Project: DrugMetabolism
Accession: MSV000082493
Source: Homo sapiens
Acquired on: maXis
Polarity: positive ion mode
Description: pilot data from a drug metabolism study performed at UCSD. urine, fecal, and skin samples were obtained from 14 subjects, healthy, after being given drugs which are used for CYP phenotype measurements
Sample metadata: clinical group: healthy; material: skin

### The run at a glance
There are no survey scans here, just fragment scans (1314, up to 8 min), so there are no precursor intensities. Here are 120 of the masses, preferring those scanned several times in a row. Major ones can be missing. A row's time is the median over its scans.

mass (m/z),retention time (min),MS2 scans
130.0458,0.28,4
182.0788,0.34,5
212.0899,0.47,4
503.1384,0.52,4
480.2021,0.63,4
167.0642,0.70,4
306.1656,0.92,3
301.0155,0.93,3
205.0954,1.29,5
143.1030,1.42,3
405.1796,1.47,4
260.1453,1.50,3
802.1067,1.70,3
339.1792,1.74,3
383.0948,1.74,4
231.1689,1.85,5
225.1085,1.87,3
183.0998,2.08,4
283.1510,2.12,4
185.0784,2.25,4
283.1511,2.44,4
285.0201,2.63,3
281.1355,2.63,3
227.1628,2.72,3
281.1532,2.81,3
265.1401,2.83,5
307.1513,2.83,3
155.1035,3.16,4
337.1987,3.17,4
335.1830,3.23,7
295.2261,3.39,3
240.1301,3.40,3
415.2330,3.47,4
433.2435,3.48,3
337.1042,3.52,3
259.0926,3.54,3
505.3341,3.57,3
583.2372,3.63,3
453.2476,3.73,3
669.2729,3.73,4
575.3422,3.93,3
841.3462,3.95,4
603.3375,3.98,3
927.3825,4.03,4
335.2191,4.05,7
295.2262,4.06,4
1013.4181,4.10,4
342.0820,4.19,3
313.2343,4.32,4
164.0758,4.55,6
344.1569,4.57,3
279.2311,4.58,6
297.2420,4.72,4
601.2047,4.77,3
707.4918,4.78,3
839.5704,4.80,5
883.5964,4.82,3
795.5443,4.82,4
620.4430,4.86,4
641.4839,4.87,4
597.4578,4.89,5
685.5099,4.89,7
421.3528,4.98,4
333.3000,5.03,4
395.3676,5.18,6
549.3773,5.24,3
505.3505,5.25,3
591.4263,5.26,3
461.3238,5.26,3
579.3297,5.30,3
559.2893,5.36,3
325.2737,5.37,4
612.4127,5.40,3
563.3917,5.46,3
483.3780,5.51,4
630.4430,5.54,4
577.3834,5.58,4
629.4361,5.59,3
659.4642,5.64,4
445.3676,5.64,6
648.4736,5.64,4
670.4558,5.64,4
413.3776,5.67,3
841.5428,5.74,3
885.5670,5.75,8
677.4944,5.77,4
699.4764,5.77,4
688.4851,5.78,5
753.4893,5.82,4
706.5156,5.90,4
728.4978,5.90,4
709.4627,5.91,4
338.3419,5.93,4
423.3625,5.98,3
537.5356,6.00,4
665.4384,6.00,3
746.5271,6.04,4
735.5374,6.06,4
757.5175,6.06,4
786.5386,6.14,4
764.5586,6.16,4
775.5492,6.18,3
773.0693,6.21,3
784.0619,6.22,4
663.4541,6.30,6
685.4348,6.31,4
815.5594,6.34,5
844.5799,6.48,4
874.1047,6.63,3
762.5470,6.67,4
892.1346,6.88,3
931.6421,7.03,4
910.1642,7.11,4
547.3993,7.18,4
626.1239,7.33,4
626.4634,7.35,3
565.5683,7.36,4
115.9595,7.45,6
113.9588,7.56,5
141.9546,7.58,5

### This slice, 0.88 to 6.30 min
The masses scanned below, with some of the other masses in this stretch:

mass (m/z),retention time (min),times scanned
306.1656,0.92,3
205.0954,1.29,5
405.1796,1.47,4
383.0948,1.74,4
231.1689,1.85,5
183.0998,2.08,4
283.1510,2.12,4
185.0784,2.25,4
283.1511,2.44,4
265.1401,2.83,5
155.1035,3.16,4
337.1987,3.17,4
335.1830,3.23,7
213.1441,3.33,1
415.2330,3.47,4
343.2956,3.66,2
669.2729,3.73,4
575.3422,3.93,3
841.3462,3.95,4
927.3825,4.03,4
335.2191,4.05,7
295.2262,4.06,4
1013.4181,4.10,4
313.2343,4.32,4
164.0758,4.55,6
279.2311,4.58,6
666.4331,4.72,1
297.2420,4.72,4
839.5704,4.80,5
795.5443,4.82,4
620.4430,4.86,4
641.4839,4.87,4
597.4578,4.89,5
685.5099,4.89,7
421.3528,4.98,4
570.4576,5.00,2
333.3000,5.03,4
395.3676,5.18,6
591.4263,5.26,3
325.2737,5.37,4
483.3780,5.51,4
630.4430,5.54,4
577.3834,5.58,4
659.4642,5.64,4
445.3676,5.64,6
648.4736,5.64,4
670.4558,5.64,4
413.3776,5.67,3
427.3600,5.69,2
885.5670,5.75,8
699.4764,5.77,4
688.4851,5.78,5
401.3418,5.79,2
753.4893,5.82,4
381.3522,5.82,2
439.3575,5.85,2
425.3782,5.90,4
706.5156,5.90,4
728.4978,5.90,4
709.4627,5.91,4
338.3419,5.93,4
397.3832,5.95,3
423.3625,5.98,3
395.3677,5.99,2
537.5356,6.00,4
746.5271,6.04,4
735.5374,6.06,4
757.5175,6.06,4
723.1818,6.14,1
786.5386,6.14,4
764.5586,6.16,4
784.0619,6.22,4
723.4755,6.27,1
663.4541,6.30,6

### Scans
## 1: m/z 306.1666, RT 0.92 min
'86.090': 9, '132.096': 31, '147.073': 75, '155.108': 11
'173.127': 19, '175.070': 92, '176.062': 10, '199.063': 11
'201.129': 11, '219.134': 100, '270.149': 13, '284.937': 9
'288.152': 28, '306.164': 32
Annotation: Likely formula C12H23N3O6 ([M+H]+, ion C12H24N3O6+). This scan alone may not settle the call. Estimated probability 0.92.
Fragment ions:
306.164: C12H24N3O6+ precursor
288.152: C12H22N3O5+ (H2O lost)
219.134: C9H19N2O4+ (C3H5NO2 lost)
175.070: C6H11N2O4+ (C6H13NO2 lost)
173.127: C8H17N2O2+ (C4H7NO4 lost)

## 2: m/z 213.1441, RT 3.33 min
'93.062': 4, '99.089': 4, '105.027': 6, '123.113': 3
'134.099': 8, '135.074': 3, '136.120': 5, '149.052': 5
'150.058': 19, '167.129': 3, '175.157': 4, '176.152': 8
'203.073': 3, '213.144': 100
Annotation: No confident formula. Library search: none.

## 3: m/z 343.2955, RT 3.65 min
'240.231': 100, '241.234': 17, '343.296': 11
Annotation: The ion is C19H39N2O3+. Estimated probability 0.99. Class: Carboxylic acids and derivatives.
Fragment ions:
343.296: C19H39N2O3+ precursor
240.231: C15H30NO+ (C4H9NO2 lost)

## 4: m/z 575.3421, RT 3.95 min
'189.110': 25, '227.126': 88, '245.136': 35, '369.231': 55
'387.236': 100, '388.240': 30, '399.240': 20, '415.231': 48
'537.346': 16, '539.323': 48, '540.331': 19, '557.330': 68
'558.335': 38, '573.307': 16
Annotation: Likely formula C29H50O11 ([M+H]+, ion C29H51O11+). Estimated probability 0.93. Class: Glycerolipids.
Fragment ions:
557.330: C29H49O10+ (H2O lost)
539.323: C29H47O9+ (2 H2O lost)
415.231: C21H35O8+ (C8H16O3 lost)
399.240: C21H35O7+ (C8H16O4 lost)
387.236: C20H35O7+ (C9H16O4 lost)
245.136: C12H21O5+
227.126: C12H19O4+
189.110: C9H17O4+

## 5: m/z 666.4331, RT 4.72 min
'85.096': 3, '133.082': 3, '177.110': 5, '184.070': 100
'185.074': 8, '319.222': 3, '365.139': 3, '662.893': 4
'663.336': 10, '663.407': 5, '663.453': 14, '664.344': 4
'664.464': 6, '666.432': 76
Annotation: The ion is C33H65NO10P+. Estimated probability 0.99.
Fragment ions:
666.432: C33H65NO10P+ precursor
177.110: C8H17O4+

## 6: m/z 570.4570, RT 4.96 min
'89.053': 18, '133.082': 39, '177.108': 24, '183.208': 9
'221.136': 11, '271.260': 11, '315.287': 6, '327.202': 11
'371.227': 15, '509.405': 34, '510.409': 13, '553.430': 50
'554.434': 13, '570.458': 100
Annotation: Likely formula C29H60O9 ([M+NH4]+, ion C29H64NO9+). Estimated probability 0.95.
Fragment ions:
570.458: C29H64NO9+ precursor
553.430: C29H61O9+ (NH3 lost)
509.405: C27H57O8+ (C2H7NO lost)
371.227: C16H35O9+ (C13H29N lost)
327.202: C14H31O8+
271.260: C17H35O2+
221.136: C10H21O5+
183.208: C13H27+
Structure candidates for C29H60O9 [M+NH4]+, most likely first:
CCCCCCCCCCCCCOCCOCCOCCOCCOCCOCCOCCOCCO: 0.28
CC(C)CCCCCCCCCCOCCOCCOCCOCCOCCOCCOCCOCCO: 0.10
not listed: 0.62

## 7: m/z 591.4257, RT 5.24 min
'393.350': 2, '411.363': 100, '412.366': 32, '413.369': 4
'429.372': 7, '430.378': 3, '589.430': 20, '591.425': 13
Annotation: Likely formula C35H58O7 ([M+H]+, ion C35H59O7+). Estimated probability 0.95.
Fragment ions:
591.425: C35H59O7+ precursor
429.372: C29H49O2+ (C6H10O5 lost)
411.363: C29H47O+ (C6H12O6 lost)
Structure candidates for C35H58O7 [M+H]+, most likely first:
CCC(CCC(C)C1CCC2C3C(=O)C=C4CC(OC5OC(CO)C(O)C(O)C5O)CCC4(C)C3CCC12C)C(C)C: 0.47
not listed: 0.53

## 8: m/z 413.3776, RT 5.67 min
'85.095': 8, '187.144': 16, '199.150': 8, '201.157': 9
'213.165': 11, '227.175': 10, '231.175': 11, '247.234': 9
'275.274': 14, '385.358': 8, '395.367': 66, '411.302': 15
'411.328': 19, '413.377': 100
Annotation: Ion formula probably C29H49O+.

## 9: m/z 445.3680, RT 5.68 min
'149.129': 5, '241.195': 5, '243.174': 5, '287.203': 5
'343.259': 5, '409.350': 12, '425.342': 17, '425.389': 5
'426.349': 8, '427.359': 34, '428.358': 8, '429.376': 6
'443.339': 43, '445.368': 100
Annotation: Ion formula probably C29H49O3+.

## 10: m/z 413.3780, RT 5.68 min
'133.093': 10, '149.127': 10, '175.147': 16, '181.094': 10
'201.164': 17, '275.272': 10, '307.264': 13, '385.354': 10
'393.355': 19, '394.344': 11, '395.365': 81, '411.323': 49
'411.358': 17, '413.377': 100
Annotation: Ion formula probably C29H49O+.

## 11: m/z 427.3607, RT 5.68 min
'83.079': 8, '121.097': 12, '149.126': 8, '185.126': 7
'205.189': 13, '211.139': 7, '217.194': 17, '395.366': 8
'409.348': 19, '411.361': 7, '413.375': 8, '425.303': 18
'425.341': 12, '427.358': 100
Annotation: Ion formula probably C29H47O2+. This scan alone may not settle the call.

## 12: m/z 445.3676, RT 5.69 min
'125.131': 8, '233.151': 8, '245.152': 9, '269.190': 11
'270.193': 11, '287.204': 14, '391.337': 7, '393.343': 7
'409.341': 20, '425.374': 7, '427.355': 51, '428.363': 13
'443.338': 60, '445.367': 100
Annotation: Ion formula probably C29H49O3+.

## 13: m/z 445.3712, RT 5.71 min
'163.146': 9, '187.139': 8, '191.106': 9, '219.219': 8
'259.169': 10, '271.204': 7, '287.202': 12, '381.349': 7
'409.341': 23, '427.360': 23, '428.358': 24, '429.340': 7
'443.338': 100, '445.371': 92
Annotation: The ion is C29H49O3+. This scan alone may not settle the call.

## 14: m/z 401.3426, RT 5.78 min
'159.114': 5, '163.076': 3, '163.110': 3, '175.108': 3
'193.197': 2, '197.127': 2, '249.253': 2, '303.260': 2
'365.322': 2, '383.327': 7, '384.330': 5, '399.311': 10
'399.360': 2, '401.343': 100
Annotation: Ion formula probably C27H45O2+.

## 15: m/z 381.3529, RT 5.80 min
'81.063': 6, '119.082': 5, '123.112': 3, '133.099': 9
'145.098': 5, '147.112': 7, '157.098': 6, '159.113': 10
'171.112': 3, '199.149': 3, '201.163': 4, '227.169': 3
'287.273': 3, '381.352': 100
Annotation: Ion formula probably C28H45+. This scan alone may not settle the call.

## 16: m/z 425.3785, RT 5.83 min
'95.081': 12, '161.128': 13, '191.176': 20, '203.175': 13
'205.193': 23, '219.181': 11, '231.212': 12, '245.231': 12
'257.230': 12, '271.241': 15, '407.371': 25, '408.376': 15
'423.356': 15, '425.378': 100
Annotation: The ion is C30H49O+.

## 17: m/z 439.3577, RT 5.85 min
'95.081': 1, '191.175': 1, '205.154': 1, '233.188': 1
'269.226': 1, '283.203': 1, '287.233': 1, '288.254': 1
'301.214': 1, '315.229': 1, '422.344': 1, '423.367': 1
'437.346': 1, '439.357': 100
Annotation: Ion formula probably C30H47O2+. This scan alone may not settle the call.

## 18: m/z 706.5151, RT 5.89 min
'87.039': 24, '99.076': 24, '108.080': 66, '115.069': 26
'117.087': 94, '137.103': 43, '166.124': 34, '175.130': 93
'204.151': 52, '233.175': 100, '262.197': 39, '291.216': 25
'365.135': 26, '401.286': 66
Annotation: Ion formula probably C41H73NO6P+. This ion alone may not settle the call.

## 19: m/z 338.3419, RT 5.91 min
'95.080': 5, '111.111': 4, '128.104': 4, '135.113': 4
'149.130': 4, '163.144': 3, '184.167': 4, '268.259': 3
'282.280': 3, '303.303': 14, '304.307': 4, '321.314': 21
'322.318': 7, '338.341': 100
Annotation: The ion is C22H44NO+. This scan alone may not settle the call.

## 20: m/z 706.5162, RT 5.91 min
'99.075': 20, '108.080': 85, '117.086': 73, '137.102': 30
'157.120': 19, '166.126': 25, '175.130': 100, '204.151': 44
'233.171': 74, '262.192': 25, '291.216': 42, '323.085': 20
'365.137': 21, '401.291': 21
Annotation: Ion formula probably C41H73NO6P+. This ion alone may not settle the call.

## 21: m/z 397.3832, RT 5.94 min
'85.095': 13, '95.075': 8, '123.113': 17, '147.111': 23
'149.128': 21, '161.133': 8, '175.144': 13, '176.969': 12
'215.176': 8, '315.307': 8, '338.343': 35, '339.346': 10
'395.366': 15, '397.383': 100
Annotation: Ion formula probably C29H49+. Some main peaks are unassigned, so the spectrum may be mixed.

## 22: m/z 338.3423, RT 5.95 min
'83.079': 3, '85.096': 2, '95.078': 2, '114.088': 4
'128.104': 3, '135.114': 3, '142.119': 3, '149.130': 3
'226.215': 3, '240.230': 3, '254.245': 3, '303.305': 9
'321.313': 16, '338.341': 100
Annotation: Tentatively the lipid FA 22:1 amide (C22H43NO, [M+H]+). Estimated probability 0.58.
Fragment ions:
338.341: C22H44NO+ precursor
321.313: C22H41O+ (NH3 lost)
303.305: C22H39+ (H2O + NH3 lost)
254.245: C16H32NO+ (C6H12 lost)
240.230: C15H30NO+ (C7H14 lost)
226.215: C14H28NO+ (C8H16 lost)
149.130: C11H17+

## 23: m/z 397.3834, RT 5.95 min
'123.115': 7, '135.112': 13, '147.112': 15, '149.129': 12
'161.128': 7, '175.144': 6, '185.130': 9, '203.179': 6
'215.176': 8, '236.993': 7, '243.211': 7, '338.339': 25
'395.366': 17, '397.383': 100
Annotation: Ion formula probably C29H49+.

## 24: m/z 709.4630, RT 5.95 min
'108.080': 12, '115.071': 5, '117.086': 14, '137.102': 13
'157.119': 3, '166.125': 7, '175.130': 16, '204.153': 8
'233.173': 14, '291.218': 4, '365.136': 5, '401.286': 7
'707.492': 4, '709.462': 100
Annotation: Ion formula probably C41H66NaO8+. This ion alone may not settle the call.

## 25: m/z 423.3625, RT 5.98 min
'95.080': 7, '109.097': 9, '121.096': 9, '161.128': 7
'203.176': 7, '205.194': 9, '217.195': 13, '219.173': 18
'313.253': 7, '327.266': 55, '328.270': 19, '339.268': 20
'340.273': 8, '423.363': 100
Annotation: Likely formula C30H46O ([M+H]+, ion C30H47O+). Estimated probability 0.84.
Fragment ions:
423.363: C30H47O+ precursor
339.268: C24H35O+ (C6H12 lost)
327.266: C23H35O+ (C7H12 lost)
313.253: C22H33O+ (C8H14 lost)
219.173: C15H23O+
217.195: C16H25+
205.194: C15H25+
203.176: C15H23+

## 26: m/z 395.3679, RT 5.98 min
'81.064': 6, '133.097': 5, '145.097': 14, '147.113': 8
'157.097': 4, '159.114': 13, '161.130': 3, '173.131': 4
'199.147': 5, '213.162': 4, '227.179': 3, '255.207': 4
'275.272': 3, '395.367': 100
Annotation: Ion formula probably C29H47+. This scan alone may not settle the call.

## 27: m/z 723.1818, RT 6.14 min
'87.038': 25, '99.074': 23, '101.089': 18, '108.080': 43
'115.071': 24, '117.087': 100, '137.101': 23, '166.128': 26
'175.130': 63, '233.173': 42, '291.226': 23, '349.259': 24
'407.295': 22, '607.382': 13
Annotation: No confident formula. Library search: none.

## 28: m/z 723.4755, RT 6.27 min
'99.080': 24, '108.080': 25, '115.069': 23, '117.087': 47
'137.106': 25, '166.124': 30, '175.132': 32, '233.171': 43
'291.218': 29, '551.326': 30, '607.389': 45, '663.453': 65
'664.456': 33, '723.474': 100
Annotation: Losses from the precursor: C2H4O2 to 663.453. No confident formula. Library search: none.

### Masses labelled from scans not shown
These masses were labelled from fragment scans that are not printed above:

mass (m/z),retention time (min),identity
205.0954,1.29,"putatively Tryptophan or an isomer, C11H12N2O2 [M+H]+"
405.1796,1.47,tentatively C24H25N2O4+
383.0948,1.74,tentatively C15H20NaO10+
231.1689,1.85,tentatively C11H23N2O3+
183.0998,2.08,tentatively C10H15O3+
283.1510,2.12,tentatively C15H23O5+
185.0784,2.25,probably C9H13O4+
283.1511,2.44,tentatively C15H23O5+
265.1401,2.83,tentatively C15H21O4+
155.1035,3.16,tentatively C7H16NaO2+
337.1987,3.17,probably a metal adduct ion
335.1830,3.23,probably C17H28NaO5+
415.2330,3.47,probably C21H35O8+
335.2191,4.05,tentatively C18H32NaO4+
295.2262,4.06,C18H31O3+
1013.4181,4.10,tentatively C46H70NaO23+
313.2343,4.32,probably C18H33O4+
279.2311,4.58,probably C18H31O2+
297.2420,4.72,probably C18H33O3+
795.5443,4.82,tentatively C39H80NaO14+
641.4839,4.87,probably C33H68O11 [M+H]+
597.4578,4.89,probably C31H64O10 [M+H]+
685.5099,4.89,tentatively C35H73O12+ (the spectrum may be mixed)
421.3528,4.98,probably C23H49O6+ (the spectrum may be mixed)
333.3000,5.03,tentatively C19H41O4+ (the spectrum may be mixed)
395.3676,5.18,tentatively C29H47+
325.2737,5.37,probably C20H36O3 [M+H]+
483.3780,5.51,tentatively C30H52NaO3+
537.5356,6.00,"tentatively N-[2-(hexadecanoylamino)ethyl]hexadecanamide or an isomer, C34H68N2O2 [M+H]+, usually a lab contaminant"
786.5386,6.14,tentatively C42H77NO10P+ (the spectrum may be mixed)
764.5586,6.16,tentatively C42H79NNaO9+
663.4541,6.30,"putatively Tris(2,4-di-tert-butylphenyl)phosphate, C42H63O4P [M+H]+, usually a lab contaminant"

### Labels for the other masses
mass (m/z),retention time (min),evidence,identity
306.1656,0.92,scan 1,probably C12H23N3O6 [M+H]+
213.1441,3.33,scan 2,not assigned
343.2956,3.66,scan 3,C19H39N2O3+
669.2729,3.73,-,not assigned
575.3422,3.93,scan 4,probably C29H50O11 [M+H]+
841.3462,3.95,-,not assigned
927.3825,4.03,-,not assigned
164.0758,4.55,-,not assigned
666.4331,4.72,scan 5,C33H65NO10P+
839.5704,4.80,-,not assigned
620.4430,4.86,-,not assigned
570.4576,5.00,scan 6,probably C29H60O9 [M+NH4]+
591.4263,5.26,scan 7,probably C35H58O7 [M+H]+
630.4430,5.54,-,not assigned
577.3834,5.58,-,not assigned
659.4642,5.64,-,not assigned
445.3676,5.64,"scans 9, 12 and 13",tentatively C29H49O3+
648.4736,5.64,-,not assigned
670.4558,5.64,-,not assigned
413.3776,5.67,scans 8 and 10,tentatively C29H49O+
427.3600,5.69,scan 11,tentatively C29H47O2+
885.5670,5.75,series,"likely a PEG-type polymer or detergent, one of a series 44.026 Da apart in neutral mass"
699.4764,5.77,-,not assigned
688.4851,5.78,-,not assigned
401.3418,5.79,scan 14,tentatively C27H45O2+
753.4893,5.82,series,"likely a PEG-type polymer or detergent, one of a series 44.026 Da apart in neutral mass"
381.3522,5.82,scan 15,tentatively C28H45+
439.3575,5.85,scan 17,tentatively C30H47O2+
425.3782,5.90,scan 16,probably C30H49O+
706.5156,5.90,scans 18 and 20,tentatively C41H73NO6P+
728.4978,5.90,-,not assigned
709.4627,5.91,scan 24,"tentatively C41H66NaO8+, in a PEG-type series, so probably a contaminant"
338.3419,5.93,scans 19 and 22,"tentatively FA 22:1 amide, C22H43NO [M+H]+, usually a lab contaminant"
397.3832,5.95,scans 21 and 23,tentatively C29H49+ (the spectrum may be mixed)
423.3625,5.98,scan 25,probably C30H46O [M+H]+
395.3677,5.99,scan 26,tentatively C29H47+
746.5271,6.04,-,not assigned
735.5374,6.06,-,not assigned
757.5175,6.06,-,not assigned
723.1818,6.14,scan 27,not assigned
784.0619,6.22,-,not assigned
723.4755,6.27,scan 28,not assigned